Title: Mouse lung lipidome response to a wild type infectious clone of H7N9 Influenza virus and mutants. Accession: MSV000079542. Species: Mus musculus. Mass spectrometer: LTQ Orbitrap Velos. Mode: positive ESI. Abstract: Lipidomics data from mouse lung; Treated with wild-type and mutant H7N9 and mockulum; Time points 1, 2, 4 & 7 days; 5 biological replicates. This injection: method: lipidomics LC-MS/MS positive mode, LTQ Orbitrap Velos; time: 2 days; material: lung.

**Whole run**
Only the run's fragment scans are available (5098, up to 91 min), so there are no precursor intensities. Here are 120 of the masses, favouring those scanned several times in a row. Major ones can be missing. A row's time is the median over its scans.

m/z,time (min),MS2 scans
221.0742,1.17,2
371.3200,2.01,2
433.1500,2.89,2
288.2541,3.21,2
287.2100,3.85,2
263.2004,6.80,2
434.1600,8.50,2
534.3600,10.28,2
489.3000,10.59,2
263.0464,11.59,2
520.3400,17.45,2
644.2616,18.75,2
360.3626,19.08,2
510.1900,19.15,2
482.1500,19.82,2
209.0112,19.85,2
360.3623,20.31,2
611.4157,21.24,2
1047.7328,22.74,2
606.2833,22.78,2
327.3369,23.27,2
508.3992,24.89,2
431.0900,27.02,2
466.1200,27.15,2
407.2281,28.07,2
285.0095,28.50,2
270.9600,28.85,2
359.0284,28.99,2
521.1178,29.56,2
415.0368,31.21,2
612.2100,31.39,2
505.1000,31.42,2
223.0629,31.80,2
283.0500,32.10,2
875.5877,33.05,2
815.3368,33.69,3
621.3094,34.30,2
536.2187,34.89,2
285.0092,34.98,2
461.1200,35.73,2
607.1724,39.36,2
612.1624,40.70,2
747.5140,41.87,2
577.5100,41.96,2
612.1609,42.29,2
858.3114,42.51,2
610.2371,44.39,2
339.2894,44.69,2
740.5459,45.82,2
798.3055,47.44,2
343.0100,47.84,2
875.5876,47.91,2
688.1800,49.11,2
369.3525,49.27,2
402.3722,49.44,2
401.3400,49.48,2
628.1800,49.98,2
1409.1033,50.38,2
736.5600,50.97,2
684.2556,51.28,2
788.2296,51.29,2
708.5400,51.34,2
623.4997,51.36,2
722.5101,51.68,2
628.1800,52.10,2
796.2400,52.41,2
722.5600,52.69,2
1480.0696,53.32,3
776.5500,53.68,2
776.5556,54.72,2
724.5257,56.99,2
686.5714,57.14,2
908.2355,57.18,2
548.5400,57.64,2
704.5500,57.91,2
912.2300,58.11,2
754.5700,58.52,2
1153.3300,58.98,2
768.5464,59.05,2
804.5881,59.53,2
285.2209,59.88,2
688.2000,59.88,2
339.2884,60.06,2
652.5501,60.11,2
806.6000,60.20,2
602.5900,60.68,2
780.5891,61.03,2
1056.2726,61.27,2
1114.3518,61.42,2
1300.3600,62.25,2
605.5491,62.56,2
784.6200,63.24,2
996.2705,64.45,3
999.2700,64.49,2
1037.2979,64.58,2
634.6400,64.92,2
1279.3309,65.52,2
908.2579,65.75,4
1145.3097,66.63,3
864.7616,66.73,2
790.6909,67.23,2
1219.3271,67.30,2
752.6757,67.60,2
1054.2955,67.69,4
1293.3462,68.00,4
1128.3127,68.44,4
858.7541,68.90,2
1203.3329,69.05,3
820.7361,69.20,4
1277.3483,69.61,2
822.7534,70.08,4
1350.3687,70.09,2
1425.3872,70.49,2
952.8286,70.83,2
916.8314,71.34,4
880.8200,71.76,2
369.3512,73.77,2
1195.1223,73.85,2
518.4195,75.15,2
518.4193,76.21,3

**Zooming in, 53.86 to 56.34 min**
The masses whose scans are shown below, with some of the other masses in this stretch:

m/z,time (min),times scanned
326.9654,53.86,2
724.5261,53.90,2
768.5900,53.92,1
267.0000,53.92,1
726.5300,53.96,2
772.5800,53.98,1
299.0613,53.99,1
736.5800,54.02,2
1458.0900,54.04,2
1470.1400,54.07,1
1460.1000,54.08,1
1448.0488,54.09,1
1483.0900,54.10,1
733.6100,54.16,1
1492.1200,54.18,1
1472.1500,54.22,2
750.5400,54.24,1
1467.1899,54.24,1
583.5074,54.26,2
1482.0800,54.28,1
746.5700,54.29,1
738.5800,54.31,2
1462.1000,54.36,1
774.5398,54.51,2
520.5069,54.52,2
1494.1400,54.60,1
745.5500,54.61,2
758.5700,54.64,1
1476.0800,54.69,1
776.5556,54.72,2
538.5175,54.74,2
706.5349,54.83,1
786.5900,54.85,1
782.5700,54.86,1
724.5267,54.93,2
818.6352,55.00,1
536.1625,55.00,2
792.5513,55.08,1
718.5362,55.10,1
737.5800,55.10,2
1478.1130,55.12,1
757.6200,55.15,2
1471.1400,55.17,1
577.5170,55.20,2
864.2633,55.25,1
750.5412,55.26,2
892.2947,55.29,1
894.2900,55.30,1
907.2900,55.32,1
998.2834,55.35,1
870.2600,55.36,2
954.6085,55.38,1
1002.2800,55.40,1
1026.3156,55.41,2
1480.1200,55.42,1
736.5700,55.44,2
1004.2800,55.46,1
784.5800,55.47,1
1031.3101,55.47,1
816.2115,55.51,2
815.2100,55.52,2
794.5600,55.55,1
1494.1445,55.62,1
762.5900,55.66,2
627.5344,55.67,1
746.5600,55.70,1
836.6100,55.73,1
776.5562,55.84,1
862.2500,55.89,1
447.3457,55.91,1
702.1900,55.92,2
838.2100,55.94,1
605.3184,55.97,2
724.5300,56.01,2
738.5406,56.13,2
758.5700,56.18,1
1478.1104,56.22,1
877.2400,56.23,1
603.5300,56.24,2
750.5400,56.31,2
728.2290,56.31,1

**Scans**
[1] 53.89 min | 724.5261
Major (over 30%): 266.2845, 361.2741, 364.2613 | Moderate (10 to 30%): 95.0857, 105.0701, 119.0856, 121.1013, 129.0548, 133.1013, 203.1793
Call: The ion is C41H75NO7P+.
Annotated peaks:
  364.2613 C18H39NO4P+
  361.2741 C23H37O3+
  266.2845 C18H36N+
  203.1793 C15H23+
  133.1013 C10H13+
  129.0548 C6H9O3+
  121.1013 C9H13+
  119.0856 C9H11+
  105.0701 C8H9+
  95.0857 C7H11+

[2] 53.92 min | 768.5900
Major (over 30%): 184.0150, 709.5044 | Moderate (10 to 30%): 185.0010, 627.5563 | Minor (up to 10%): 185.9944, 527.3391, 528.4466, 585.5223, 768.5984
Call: Tentatively the lipid PC 36:2 (C44H84NO8P, [M+H-H2O]+). A better scan would help confirm this.
Annotated peaks:
  768.5984 C44H83NO7P+ precursor
  585.5223 C39H69O3+ loss of C5H14NO4P
  185.9944 C6H5NO4P+
  184.0150 C7H7NO3P+

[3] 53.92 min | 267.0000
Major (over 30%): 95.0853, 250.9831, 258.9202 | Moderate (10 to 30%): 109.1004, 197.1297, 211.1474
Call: No confident match or formula.

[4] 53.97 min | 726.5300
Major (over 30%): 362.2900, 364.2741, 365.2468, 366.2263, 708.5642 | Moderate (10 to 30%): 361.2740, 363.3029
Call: Candidate ion formulas, none certain: C44H72NO7+ 0.66. If right, neutral C44H71NO7, [M+H]+. If C44H72NO7+: fragments: 366.2263 C20H32NO5+, 365.2468 C25H33O2+, 363.3029 C27H39+, 362.2900 C19H40NO5+, 361.2740 C23H37O3+.

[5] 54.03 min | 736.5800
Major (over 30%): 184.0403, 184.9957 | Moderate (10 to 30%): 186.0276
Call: Ion formula probably C40H83NO8P+. A better scan would help confirm this.

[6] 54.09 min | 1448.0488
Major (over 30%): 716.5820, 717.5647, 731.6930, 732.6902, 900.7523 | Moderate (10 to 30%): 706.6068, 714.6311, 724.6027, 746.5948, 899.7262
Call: Ion formula probably C82H149N2O14P2+. This ion alone may not settle the call. Some main peaks are unassigned, so the spectrum may be mixed.

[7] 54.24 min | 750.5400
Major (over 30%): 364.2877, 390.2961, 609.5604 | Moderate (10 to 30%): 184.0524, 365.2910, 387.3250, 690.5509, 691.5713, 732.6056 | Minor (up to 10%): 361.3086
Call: C43H77NO7P+; most likely C43H76NO7P as [M+H]+. No structure assigned. A better scan would help confirm this.
Annotated peaks:
  609.5604 C42H73O2+ loss of CH4NO5P
  387.3250 C26H43O2+
  361.3086 C24H41O2+

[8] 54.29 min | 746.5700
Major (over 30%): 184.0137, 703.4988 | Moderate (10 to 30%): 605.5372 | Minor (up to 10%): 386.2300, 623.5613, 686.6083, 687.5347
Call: Ion formula probably C41H81NO8P+.
Annotated peaks:
  687.5347 C39H76O7P+ loss of C2H5NO
  623.5613 C39H75O5+ loss of C2H6NO3P
  386.2300 C16H37NO7P+

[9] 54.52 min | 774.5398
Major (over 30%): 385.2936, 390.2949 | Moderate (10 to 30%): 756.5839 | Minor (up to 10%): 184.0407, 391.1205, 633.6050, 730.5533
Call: Ion formula probably C45H77NO7P+. A better scan would help confirm this.

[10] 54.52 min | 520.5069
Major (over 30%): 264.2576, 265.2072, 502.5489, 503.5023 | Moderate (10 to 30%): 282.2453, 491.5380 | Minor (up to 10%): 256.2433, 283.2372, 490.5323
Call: The ion is C34H66NO2+. A better scan would help confirm this. Some main peaks are unassigned, so the spectrum may be mixed.

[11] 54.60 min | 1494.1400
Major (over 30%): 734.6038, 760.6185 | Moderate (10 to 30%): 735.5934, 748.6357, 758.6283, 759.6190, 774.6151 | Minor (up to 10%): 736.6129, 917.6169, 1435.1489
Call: Ion formula probably C80H164N2NaO16P2+. This ion alone may not settle the call. Some main peaks are unassigned, so the spectrum may be mixed.

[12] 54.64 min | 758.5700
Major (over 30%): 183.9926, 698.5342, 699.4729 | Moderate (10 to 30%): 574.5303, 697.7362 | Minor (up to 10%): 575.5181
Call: The ion is C42H81NO8P+. A better scan would help confirm this. Some main peaks are unassigned, so the spectrum may be mixed.

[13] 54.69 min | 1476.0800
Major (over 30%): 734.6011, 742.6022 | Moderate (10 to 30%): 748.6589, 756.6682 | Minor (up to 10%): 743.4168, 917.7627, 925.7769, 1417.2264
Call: Ion formula probably C84H153N2O14P2+. This ion alone may not settle the call. Some main peaks are unassigned, so the spectrum may be mixed.

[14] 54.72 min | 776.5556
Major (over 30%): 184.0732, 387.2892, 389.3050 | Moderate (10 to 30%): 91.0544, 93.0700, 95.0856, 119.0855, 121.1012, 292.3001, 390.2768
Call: The ion is C45H79NO7P+.
Annotated peaks:
  390.2768 C20H41NO4P+
  389.3050 C25H41O3+
  387.2892 C25H39O3+
  292.3001 C20H38N+
  184.0732 C5H15NO4P+
  121.1012 C9H13+
  119.0855 C9H11+
  95.0856 C7H11+
  93.0700 C7H9+
  91.0544 C7H7+

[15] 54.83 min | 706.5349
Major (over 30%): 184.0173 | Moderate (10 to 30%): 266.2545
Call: Ion formula probably C38H77NO8P+. A better scan would help confirm this.

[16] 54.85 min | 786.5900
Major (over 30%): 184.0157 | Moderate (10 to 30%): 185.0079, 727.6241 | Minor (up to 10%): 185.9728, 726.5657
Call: Tentatively the lipid PC 36:3 (C44H82NO8P, [M+H]+). The selected precursor is its M+2 isotope peak.

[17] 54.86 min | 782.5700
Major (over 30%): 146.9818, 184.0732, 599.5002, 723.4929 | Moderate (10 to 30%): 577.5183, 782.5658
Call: The ion is C42H82NNaO8P+.
Annotated peaks:
  782.5658 C42H82NNaO8P+ precursor
  723.4929 C39H73NaO8P+ loss of C3H9N
  146.9818 C2H5NaO4P+

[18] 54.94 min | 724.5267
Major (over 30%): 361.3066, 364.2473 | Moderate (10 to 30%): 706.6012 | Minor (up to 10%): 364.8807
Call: Probably PE 36:3, C41H76NO8P, as [M+H-H2O]+. A better scan would help confirm this.
Annotated peaks:
  364.2473 C21H34NO4+

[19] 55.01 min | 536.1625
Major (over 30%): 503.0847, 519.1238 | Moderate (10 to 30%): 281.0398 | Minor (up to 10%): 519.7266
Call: Likely siloxane background ion. A better scan would help confirm this.

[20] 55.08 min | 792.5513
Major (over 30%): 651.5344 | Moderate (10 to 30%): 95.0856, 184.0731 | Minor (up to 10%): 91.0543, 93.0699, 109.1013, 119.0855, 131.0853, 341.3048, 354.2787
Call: The ion is C45H79NO8P+. Likely class: Glycerophospholipids.
Annotated peaks:
  651.5344 C43H71O4+ loss of C2H8NO4P
  341.3048 C21H41O3+
  184.0731 C5H15NO4P+
  131.0853 C10H11+
  119.0855 C9H11+
  109.1013 C8H13+
  95.0856 C7H11+
  93.0699 C7H9+
  91.0543 C7H7+

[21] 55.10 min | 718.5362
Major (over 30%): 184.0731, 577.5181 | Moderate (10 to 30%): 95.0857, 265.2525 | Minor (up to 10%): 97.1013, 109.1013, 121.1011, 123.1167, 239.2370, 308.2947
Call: The ion is C39H77NO8P+.
Annotated peaks:
  577.5181 C37H69O4+ loss of C2H8NO4P
  308.2947 C20H38NO+
  265.2525 C18H33O+
  239.2370 C16H31O+
  184.0731 C5H15NO4P+
  123.1167 C9H15+
  121.1011 C9H13+
  109.1013 C8H13+
  97.1013 C7H13+
  95.0857 C7H11+

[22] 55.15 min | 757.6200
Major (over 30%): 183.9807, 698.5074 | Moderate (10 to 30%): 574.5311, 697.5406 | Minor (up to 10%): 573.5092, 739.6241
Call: The ion is C43H86N2O6P+. A better scan would help confirm this. Some main peaks are unassigned, so the spectrum may be mixed.

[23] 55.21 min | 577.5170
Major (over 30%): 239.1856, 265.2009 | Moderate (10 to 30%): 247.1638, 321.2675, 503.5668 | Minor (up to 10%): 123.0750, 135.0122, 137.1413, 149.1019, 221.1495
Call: The ion is C37H69O4+. A better scan would help confirm this.

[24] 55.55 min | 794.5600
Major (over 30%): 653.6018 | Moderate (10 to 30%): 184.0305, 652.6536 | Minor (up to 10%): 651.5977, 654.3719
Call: The ion is C45H79NO8P+. The selected precursor is its M+2 isotope peak.

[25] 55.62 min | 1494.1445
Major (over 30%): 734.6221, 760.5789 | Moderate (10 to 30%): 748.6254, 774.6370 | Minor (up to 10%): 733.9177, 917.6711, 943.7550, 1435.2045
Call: Ion formula probably C80H164N2NaO16P2+. This ion alone may not settle the call. Some main peaks are unassigned, so the spectrum may be mixed.

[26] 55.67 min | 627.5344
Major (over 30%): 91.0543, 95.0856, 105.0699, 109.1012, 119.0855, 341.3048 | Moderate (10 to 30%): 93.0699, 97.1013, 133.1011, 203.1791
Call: Ion formula probably C41H71O4+.
Annotated peaks:
  341.3048 C21H41O3+
  203.1791 C15H23+
  133.1011 C10H13+
  119.0855 C9H11+
  109.1012 C8H13+
  105.0699 C8H9+
  97.1013 C7H13+
  95.0856 C7H11+
  93.0699 C7H9+
  91.0543 C7H7+

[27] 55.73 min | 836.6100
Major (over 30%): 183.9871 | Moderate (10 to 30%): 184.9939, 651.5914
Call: Ion formula probably C48H87NO8P+. A better scan would help confirm this.

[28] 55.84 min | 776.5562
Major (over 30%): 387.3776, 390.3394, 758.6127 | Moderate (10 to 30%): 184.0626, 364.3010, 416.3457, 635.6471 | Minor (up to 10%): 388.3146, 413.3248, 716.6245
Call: The ion is C45H79NO7P+. A better scan would help confirm this.
Annotated peaks:
  364.3010 C26H38N+

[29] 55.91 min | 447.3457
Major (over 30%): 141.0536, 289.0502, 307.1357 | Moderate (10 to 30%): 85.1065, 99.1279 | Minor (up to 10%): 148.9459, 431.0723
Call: Ion formula probably C28H47O4+. A better scan would help confirm this. Some main peaks are unassigned, so the spectrum may be mixed.

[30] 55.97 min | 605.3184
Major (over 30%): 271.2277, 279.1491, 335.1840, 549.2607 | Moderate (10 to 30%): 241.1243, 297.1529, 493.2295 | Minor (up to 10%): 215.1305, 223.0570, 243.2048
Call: The ion is C33H51O6P2+. A better scan would help confirm this.

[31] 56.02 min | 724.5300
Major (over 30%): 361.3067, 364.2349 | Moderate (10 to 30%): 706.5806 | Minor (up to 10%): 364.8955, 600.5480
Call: Ion formula probably C41H75NO7P+.

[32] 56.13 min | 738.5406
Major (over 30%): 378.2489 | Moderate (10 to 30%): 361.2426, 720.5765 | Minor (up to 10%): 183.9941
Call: Ion formula probably C42H77NO7P+. A better scan would help confirm this.

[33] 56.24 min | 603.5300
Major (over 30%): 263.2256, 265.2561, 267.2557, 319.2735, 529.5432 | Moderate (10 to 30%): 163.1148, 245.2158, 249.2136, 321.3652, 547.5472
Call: The ion is C39H71O4+. A better scan would help confirm this.

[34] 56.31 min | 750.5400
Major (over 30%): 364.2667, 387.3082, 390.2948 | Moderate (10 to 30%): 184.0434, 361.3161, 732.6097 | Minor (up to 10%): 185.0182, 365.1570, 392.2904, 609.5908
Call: Ion formula probably C43H77NO7P+. A better scan would help confirm this.

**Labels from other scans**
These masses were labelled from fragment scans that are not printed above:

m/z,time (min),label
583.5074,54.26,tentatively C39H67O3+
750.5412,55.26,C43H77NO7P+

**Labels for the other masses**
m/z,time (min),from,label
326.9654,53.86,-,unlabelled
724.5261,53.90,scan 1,C41H75NO7P+
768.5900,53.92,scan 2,"tentatively PC 36:2, C44H84NO8P [M+H-H2O]+"
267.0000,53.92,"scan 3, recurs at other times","unlabelled (perhaps background, or a peak's tail)"
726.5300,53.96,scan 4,unlabelled
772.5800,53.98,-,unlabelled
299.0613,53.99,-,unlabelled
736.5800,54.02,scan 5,tentatively C40H83NO8P+
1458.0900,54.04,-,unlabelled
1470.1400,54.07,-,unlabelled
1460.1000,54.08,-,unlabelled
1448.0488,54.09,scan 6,tentatively C82H149N2O14P2+ (the spectrum may be mixed)
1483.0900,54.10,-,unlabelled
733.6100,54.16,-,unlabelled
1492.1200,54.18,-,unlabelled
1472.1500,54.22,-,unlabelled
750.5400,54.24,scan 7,probably C43H76NO7P [M+H]+
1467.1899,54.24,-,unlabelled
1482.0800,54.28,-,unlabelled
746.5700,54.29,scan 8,tentatively C41H81NO8P+
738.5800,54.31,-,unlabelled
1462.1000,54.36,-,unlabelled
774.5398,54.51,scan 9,tentatively C45H77NO7P+
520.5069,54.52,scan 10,probably C34H66NO2+ (the spectrum may be mixed)
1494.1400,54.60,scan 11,tentatively C80H164N2NaO16P2+ (the spectrum may be mixed)
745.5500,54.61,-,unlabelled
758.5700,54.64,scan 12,probably C42H81NO8P+ (the spectrum may be mixed)
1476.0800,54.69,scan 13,tentatively C84H153N2O14P2+ (the spectrum may be mixed)
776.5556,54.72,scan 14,C45H79NO7P+
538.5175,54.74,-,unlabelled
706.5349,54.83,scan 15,tentatively C38H77NO8P+
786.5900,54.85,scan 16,perhaps an isotope peak of C44H83NO8P+
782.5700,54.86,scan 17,C42H82NNaO8P+
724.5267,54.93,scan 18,"likely PE 36:3, C41H76NO8P [M+H-H2O]+"
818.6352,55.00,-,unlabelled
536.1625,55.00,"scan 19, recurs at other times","probably a siloxane background ion (perhaps background, or a peak's tail)"
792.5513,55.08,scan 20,C45H79NO8P+
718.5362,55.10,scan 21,C39H77NO8P+
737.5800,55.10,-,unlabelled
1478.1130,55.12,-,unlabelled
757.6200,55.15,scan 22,probably C43H86N2O6P+ (the spectrum may be mixed)
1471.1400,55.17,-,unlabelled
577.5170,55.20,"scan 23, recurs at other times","probably C37H69O4+ (perhaps background, or a peak's tail)"
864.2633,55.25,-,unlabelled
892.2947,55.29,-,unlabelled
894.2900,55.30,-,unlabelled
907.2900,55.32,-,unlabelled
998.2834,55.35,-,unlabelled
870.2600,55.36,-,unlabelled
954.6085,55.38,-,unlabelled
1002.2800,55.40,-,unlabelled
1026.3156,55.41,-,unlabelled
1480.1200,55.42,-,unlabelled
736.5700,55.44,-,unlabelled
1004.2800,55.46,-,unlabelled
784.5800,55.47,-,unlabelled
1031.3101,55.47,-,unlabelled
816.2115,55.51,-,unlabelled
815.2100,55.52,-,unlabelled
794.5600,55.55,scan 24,perhaps an isotope peak of C45H79NO8P+
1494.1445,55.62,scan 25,tentatively C80H164N2NaO16P2+ (the spectrum may be mixed)
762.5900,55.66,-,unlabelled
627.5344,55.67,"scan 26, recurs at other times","tentatively C41H71O4+ (perhaps background, or a peak's tail)"
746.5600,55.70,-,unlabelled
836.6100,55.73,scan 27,tentatively C48H87NO8P+
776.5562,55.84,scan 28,probably C45H79NO7P+
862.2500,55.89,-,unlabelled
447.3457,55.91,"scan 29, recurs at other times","tentatively C28H47O4+ (the spectrum may be mixed) (perhaps background, or a peak's tail)"
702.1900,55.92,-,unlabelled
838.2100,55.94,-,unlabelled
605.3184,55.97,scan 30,probably C33H51O6P2+
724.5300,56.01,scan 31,tentatively C41H75NO7P+
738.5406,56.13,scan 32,tentatively C42H77NO7P+
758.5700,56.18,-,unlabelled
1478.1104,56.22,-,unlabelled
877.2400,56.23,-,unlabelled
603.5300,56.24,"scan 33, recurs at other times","probably C39H71O4+ (perhaps background, or a peak's tail)"
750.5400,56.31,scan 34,tentatively C43H77NO7P+
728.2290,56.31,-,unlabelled